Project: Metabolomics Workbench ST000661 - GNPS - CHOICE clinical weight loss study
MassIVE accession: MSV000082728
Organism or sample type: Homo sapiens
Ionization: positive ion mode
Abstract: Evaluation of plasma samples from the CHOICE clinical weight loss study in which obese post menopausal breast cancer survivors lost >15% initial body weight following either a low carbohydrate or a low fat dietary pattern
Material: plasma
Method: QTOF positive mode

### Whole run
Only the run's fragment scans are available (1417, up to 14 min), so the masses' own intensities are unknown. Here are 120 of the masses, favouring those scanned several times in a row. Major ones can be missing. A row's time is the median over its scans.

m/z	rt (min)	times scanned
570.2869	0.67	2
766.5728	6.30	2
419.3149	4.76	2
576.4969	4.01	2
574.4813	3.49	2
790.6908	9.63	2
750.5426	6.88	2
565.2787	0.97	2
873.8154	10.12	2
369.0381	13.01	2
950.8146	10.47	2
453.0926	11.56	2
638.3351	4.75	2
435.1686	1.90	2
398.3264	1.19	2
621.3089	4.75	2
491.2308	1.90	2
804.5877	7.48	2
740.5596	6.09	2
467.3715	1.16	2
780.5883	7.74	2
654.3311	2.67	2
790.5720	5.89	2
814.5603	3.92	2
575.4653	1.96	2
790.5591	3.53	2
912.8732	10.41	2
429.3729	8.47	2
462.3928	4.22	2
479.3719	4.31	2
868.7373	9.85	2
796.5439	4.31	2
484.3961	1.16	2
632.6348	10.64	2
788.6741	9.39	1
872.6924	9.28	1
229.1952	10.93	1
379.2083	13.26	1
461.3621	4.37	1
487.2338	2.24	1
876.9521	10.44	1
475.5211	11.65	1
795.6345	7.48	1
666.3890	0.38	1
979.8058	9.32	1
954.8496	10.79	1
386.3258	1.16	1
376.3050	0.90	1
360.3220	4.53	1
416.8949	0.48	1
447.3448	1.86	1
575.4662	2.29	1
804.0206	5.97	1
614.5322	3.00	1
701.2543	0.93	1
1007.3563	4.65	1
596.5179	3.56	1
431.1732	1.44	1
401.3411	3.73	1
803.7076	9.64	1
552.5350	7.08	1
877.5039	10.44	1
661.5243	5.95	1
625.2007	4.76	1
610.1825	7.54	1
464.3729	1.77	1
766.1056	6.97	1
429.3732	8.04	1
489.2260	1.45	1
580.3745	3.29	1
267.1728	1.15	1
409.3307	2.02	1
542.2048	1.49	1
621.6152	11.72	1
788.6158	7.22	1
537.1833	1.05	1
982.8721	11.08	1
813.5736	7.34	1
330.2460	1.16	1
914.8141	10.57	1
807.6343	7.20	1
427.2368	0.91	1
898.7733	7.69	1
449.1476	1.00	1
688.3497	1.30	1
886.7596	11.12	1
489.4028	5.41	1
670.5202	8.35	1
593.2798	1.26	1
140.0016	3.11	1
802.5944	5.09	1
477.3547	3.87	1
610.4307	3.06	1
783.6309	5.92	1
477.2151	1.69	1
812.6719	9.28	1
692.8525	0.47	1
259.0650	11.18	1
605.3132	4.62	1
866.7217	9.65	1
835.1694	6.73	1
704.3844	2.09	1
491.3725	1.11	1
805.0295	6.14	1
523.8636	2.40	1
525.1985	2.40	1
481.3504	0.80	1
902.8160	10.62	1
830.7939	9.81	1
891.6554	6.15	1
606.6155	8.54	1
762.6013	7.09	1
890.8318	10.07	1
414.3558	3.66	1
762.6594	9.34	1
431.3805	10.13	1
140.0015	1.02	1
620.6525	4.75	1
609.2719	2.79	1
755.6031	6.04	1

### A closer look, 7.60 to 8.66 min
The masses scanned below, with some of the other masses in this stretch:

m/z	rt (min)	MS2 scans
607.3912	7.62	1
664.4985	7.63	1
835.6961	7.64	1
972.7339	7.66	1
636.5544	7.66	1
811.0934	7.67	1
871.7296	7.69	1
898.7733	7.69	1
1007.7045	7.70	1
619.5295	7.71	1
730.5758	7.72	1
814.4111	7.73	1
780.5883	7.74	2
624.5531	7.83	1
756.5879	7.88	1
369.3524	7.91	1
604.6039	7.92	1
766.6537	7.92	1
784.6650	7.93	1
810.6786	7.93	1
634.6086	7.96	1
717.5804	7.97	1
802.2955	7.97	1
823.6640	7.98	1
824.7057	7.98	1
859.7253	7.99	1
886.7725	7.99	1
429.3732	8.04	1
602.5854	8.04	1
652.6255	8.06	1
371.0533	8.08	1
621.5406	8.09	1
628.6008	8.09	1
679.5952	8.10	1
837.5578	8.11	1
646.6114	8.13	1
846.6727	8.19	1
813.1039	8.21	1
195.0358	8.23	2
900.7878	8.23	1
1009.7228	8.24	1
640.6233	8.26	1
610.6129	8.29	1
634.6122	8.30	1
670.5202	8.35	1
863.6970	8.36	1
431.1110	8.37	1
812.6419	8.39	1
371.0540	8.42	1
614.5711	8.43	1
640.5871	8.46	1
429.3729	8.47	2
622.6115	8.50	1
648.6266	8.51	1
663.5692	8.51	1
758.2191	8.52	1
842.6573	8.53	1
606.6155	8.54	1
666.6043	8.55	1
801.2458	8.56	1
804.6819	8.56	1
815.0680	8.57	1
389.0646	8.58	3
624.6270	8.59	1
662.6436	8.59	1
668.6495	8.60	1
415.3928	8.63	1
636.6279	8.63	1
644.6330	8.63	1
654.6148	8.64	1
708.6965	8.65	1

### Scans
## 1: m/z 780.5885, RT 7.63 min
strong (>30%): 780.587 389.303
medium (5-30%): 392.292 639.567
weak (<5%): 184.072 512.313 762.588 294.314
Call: Ion formula C45H83NO7P+; adduct and structure open. Class: Glycerophospholipids.
Fragment ions:
- 389.303: C25H41O3+
- 392.292: C20H43NO4P+
- 512.313: C27H47NO6P+
- 780.587: C45H83NO7P+ precursor

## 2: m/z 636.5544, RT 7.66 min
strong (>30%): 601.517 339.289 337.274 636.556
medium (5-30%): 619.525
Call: The fragments point to diacylglycerol: DG 18:1_18:2, C39H70O5, [M+NH4]+.
Fragment ions:
- 337.274: C21H37O3+
- 339.289: C21H39O3+
- 601.517: C39H69O4+
- 636.556: C39H74NO5+ precursor

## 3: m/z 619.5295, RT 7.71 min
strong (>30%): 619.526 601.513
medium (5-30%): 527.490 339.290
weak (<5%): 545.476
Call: Elutes with scan 2, and together they fit one molecule, C39H70O5, as [M+NH4]+ there and [M+H]+ here. So this ion is probably C39H71O5+.

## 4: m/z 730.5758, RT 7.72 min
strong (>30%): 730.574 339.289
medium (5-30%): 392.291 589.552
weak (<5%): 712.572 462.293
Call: Tentatively the lipid PE O-36:2 (C41H80NO7P, [M+H]+).
Fragment ions:
- 339.289: C21H39O3+
- 392.291: C20H43NO4P+
- 589.552: C39H73O3+
- 730.574: C41H81NO7P+ precursor

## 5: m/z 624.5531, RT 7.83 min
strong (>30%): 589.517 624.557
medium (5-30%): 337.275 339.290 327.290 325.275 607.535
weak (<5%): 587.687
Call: Lipid: DG 35:2 (C38H70O5, [M+NH4]+).
Fragment ions:
- 325.275: C20H37O3+
- 327.290: C20H39O3+
- 337.275: C21H37O3+
- 339.290: C21H39O3+
- 589.517: C38H69O4+
- 624.557: C38H74NO5+ precursor

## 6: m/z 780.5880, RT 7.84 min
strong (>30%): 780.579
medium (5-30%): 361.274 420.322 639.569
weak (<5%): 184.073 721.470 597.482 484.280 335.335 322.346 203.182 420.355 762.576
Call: Formula only (level 4): ion C45H83NO7P+; adduct uncertain.
Fragment ions:
- 184.073: C5H15NO4P+
- 322.346: C22H44N+
- 361.274: C23H37O3+
- 420.322: C22H47NO4P+
- 484.280: C25H43NO6P+
- 639.569: C43H75O3+
- 762.576: C45H81NO6P+

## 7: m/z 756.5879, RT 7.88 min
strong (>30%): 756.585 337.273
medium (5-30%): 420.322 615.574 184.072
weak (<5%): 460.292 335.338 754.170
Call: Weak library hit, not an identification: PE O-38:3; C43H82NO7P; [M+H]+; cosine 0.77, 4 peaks. Formula candidates: C43H83NO7P+ 0.76. The first would be C43H82NO7P as [M+H]+. Assuming C43H83NO7P+: assigned product ions: 615.574 C41H75O3+, 420.322 C22H47NO4P+, 337.273 C21H37O3+, 184.072 C5H15NO4P+.

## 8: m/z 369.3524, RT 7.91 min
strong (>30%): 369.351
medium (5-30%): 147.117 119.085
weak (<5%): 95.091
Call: Ion formula C27H45+; adduct and structure open. Class: Steroids and steroid derivatives. A better scan would help confirm this.
Fragment ions:
- 119.085: C9H11+
- 147.117: C11H15+
- 369.351: C27H45+ precursor

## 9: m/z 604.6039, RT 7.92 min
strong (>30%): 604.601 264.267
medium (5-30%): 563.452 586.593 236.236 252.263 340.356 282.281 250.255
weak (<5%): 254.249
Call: Ion formula C40H78NO2+; adduct and structure open.
Fragment ions:
- 236.236: C16H30N+
- 254.249: C16H32NO+
- 264.267: C18H34N+
- 282.281: C18H36NO+
- 340.356: C22H46NO+
- 586.593: C40H76NO+
- 604.601: C40H78NO2+ precursor

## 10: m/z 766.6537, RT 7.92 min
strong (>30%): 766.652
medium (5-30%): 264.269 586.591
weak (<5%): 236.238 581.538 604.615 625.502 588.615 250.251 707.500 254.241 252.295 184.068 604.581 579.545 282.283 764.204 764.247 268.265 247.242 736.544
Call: Ion C46H88NO7+, likely [M+H-H2O]+ of C46H89NO8; structure open.
Fragment ions:
- 236.238: C16H30N+
- 247.242: C18H31+
- 264.269: C18H34N+
- 586.591: C40H76NO+
- 604.581: C43H74N+
- 625.502: C37H69O7+
- 766.652: C46H88NO7+ precursor

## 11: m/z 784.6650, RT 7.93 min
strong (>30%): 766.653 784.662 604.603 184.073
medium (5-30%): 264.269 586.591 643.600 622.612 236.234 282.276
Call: Elutes with scan 10, and together they fit one molecule, C46H89NO8, as [M+H-H2O]+ there and [M+H]+ here. Without that clue: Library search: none. No confident formula. Mass differences fit H2O to 766.653, C6H10O5 to 622.612, C6H12O6 to 604.603.

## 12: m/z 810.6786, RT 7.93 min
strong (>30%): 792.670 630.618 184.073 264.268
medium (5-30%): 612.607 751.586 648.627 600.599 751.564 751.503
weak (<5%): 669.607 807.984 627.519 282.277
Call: [M+H]+ of HexCer 18:1;O2/24:1, C48H91NO8 (rule-based lipid annotation).
Fragment ions:
- 264.268: C18H34N+
- 612.607: C42H78NO+
- 627.519: C37H71O7+
- 630.618: C42H80NO2+
- 648.627: C42H82NO3+
- 792.670: C48H90NO7+

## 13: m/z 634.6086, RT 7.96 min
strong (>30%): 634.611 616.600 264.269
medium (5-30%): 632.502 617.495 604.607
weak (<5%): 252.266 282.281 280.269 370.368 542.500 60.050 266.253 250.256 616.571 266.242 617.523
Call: Level 3: Cer 18:1;O2/23:1 | C41H79NO3 | [M+H]+. Double-bond positions are not determined.
Fragment ions:
- 264.269: C18H34N+
- 370.368: C23H48NO2+
- 616.600: C41H78NO2+
- 634.611: C41H80NO3+ precursor

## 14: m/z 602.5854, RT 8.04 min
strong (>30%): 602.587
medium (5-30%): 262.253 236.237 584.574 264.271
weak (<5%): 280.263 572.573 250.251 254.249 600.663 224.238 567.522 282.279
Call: Ion formula C40H76NO2+; adduct and structure open.
Fragment ions:
- 224.238: C15H30N+
- 236.237: C16H30N+
- 254.249: C16H32NO+
- 262.253: C18H32N+
- 280.263: C18H34NO+
- 282.279: C18H36NO+
- 572.573: C39H74NO+
- 584.574: C40H74NO+
- 602.587: C40H76NO2+ precursor

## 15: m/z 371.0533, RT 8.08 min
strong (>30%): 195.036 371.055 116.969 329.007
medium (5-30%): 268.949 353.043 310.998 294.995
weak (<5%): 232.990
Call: Likely metal adduct ion.

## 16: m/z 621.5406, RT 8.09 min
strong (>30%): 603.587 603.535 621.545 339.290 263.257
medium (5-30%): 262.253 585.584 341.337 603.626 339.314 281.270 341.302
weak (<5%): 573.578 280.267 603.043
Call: Tentative composition C39H73O5+.

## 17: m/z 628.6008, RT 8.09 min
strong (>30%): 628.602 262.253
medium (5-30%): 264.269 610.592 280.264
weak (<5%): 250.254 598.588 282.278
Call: Ion formula C42H78NO2+; adduct and structure open.
Fragment ions:
- 262.253: C18H32N+
- 264.269: C18H34N+
- 280.264: C18H34NO+
- 282.278: C18H36NO+
- 610.592: C42H76NO+
- 628.602: C42H78NO2+ precursor

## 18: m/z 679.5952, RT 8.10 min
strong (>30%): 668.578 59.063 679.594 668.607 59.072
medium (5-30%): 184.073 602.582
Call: Tentative composition C41H79N2O5+. Another ion of the same compound would help confirm this.

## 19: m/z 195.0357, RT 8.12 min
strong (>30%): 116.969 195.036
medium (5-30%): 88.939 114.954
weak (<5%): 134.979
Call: Likely inorganic or metal-containing ion.

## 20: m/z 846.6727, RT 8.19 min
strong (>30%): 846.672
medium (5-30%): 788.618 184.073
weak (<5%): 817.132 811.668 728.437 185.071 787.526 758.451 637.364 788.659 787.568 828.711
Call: Tentative composition C49H94NNaO6P+. Another ion of the same compound would help confirm this.

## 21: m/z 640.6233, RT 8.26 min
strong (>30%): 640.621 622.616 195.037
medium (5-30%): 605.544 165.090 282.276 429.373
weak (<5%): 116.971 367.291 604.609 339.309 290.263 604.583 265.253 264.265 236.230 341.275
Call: Probably Cer 40:0;O3, C40H81NO4, as [M+H]+.

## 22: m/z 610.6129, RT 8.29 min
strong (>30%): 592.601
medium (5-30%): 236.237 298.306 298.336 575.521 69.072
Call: Ion C39H80NO3+, likely [M+H]+ of C39H79NO3; structure open. Class: Sphingolipids.
Fragment ions:
- 236.237: C16H30N+
- 592.601: C39H78NO2+

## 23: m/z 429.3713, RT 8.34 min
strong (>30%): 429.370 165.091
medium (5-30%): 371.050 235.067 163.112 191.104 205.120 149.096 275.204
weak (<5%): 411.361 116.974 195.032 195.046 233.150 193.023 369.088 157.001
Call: Ion formula C29H49O2+; adduct and structure open. A better scan would help confirm this.
Fragment ions:
- 149.096: C10H13O+
- 163.112: C11H15O+
- 165.091: C10H13O2+
- 411.361: C29H47O+
- 429.370: C29H49O2+ precursor

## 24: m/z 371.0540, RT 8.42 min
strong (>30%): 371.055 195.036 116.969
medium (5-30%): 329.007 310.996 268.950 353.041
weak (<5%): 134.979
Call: Likely metal adduct ion.

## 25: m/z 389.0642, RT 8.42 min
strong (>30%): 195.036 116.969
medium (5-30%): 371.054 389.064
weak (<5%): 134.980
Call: The ion at 195.036 would be the monomer if this is a proton-bound dimer. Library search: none. Formula candidates: C19H13F3N2O2P+ 0.47. Mass differences fit H2O to 371.054.

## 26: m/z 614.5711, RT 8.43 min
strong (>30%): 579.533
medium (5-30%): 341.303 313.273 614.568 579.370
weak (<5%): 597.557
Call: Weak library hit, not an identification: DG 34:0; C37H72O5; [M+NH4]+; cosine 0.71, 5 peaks. Formula candidates: C37H76NO5+ 0.46. Mass differences fit H2O + NH3 to 579.533.

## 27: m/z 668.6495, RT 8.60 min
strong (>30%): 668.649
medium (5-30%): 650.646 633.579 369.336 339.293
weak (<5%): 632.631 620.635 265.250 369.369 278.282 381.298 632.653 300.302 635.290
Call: Likely inorganic or metal-containing ion.

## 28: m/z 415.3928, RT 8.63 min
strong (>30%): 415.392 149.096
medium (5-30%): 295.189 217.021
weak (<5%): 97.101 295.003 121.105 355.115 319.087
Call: Ion C29H51O+, likely [M+H]+ of C29H50O; structure open. Class: Prenol lipids.
Fragment ions:
- 97.101: C7H13+
- 149.096: C10H13O+
- 415.392: C29H51O+ precursor
Candidates for C29H50O [M+H]+, with the chance of each:
- 0.22 Cc1cc(C)c2c(c1C)OC(C)(CCCC(C)CCCC(C)CCCC(C)C)CC2
- 0.07 Cc1cc(C)c2c(c1C)CCC(C)(CCCC(C)CCCC(C)CCCC(C)C)O2
- 0.71 not listed

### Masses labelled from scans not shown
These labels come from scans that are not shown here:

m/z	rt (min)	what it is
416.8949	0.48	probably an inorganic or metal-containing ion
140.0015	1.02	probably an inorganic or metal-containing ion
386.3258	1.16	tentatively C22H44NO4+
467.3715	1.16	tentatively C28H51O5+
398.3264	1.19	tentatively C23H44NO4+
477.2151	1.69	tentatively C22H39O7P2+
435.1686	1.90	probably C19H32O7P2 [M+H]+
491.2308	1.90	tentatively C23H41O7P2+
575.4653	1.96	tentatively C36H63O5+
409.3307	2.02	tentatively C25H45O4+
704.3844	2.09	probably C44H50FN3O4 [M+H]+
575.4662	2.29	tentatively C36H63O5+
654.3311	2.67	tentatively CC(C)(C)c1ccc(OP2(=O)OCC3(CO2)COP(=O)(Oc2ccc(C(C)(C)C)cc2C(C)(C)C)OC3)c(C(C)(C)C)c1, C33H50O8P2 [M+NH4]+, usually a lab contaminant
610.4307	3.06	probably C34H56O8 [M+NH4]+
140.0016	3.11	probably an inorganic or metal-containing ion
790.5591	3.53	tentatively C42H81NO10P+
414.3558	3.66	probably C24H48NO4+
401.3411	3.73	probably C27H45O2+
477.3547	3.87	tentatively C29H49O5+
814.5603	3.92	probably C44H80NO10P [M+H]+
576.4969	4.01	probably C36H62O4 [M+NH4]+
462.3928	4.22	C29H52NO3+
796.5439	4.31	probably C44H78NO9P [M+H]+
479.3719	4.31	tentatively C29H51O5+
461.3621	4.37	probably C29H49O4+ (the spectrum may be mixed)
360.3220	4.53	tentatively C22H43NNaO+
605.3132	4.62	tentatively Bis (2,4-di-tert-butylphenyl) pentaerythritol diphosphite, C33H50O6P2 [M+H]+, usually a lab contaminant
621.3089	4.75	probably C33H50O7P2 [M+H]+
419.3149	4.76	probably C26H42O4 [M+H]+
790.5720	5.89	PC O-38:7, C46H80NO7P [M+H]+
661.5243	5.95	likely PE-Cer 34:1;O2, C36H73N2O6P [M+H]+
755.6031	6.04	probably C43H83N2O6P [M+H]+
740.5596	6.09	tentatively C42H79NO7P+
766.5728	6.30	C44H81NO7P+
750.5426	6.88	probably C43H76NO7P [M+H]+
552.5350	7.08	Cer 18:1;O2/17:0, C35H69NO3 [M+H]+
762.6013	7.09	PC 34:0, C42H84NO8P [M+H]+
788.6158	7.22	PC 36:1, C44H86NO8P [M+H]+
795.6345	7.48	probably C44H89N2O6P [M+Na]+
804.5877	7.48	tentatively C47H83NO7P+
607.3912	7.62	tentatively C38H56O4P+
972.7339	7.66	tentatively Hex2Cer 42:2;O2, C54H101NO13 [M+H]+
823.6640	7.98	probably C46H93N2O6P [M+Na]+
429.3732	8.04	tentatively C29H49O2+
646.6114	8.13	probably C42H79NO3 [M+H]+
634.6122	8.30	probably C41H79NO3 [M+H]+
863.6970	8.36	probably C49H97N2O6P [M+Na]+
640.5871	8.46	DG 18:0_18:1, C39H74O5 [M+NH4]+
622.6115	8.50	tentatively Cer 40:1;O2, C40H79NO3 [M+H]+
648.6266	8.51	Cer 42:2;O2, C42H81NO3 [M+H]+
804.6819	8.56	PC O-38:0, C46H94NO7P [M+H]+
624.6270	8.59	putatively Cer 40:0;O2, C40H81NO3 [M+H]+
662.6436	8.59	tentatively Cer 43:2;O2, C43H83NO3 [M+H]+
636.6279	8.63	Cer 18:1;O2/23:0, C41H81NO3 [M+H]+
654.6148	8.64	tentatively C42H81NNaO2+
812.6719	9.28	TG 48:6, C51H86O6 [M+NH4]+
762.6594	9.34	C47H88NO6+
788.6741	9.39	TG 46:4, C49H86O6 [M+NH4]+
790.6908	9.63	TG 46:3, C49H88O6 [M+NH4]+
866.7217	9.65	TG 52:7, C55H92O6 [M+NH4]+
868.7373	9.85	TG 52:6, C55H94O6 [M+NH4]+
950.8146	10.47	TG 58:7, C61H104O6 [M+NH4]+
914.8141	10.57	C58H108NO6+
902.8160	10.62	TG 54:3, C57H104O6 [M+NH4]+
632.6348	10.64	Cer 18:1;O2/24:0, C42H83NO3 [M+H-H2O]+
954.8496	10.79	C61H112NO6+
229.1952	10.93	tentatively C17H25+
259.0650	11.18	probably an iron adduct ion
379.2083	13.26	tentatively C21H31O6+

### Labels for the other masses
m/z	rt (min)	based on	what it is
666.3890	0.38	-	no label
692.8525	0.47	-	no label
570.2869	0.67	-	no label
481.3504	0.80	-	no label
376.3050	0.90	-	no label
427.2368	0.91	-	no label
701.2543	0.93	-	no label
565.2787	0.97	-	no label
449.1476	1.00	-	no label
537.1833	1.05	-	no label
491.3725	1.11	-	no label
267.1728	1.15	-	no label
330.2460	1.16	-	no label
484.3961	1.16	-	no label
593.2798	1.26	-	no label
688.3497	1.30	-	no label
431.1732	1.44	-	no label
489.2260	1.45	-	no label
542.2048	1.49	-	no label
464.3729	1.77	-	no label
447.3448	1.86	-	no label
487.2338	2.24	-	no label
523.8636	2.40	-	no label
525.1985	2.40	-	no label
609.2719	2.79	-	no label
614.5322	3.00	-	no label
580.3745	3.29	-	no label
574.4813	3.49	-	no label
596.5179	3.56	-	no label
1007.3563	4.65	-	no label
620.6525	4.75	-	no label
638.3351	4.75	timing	probably [M+NH4]+ of the molecule that gives 621.3089 (C33H50O7P2)
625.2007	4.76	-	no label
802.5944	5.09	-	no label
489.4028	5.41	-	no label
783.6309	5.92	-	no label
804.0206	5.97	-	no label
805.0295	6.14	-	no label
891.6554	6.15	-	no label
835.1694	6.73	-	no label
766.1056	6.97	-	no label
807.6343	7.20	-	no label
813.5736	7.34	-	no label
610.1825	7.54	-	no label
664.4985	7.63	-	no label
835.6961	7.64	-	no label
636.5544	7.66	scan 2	DG 18:1_18:2, C39H70O5 [M+NH4]+
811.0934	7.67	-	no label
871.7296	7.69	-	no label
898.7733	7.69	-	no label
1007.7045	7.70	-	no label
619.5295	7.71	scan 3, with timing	probably [M+H]+ of the molecule that gives 636.5544 (DG 18:1_18:2)
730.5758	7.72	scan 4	tentatively PE O-36:2, C41H80NO7P [M+H]+
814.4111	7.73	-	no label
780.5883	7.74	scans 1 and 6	C45H83NO7P+
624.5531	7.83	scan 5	DG 35:2, C38H70O5 [M+NH4]+
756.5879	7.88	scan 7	no label
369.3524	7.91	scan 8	probably C27H45+
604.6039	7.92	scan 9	C40H78NO2+
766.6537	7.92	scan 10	probably C46H89NO8 [M+H-H2O]+
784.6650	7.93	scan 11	no label
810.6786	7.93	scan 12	HexCer 18:1;O2/24:1, C48H91NO8 [M+H]+
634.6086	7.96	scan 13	Cer 18:1;O2/23:1, C41H79NO3 [M+H]+
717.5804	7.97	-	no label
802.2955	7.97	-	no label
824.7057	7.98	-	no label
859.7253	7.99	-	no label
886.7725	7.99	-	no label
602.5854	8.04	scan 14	C40H76NO2+
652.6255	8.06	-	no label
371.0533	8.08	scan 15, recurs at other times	probably a metal adduct ion (perhaps background, or a peak's tail)
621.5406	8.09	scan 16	tentatively C39H73O5+
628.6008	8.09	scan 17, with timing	probably [M+H-H2O]+ of the molecule that gives 646.6114 (C42H79NO3)
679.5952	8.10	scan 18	tentatively C41H79N2O5+
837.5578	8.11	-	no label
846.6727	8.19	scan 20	tentatively C49H94NNaO6P+
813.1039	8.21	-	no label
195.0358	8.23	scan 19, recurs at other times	probably an inorganic or metal-containing ion (perhaps background, or a peak's tail)
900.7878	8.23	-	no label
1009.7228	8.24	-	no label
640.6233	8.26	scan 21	likely Cer 40:0;O3, C40H81NO4 [M+H]+
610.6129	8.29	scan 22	probably C39H79NO3 [M+H]+
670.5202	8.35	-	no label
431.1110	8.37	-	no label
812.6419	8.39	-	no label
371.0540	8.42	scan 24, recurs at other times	probably a metal adduct ion (perhaps background, or a peak's tail)
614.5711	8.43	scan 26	no label
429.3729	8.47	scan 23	probably C29H49O2+
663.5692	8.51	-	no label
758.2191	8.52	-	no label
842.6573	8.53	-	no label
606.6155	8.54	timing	probably [M+H-H2O]+ of the molecule that gives 624.6270 (putatively Cer 40:0;O2)
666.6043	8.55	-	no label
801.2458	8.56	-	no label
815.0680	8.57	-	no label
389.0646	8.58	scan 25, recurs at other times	no label (perhaps background, or a peak's tail)
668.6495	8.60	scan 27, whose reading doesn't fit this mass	no label
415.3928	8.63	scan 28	probably C29H50O [M+H]+
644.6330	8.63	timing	probably [M+H-H2O]+ of the molecule that gives 662.6436 (tentatively Cer 43:2;O2)
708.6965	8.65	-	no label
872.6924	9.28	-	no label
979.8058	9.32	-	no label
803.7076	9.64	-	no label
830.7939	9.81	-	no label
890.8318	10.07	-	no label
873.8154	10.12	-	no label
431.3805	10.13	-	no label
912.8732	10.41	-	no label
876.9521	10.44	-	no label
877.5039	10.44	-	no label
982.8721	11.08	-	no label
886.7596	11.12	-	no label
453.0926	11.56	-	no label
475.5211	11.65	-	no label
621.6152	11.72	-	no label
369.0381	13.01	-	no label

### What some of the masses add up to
- At 4.75 min, 2 masses probably come from one molecule, C33H50O7P2: 621.3089 [M+H]+ and 638.3351 [M+NH4]+.
- At 7.66 min, 2 masses probably come from one molecule, DG 18:1_18:2 (C39H70O5): 636.5544 [M+NH4]+ and 619.5295 [M+H]+.
- At 8.13 min, 2 masses probably come from one molecule, C42H79NO3: 646.6114 [M+H]+ and 628.6008 [M+H-H2O]+.
- At 8.59 min, 2 masses probably come from one molecule, putatively Cer 40:0;O2 (C40H81NO3): 624.6270 [M+H]+ and 606.6155 [M+H-H2O]+.
- At 8.59 min, 2 masses probably come from one molecule, tentatively Cer 43:2;O2 (C43H83NO3): 662.6436 [M+H]+ and 644.6330 [M+H-H2O]+.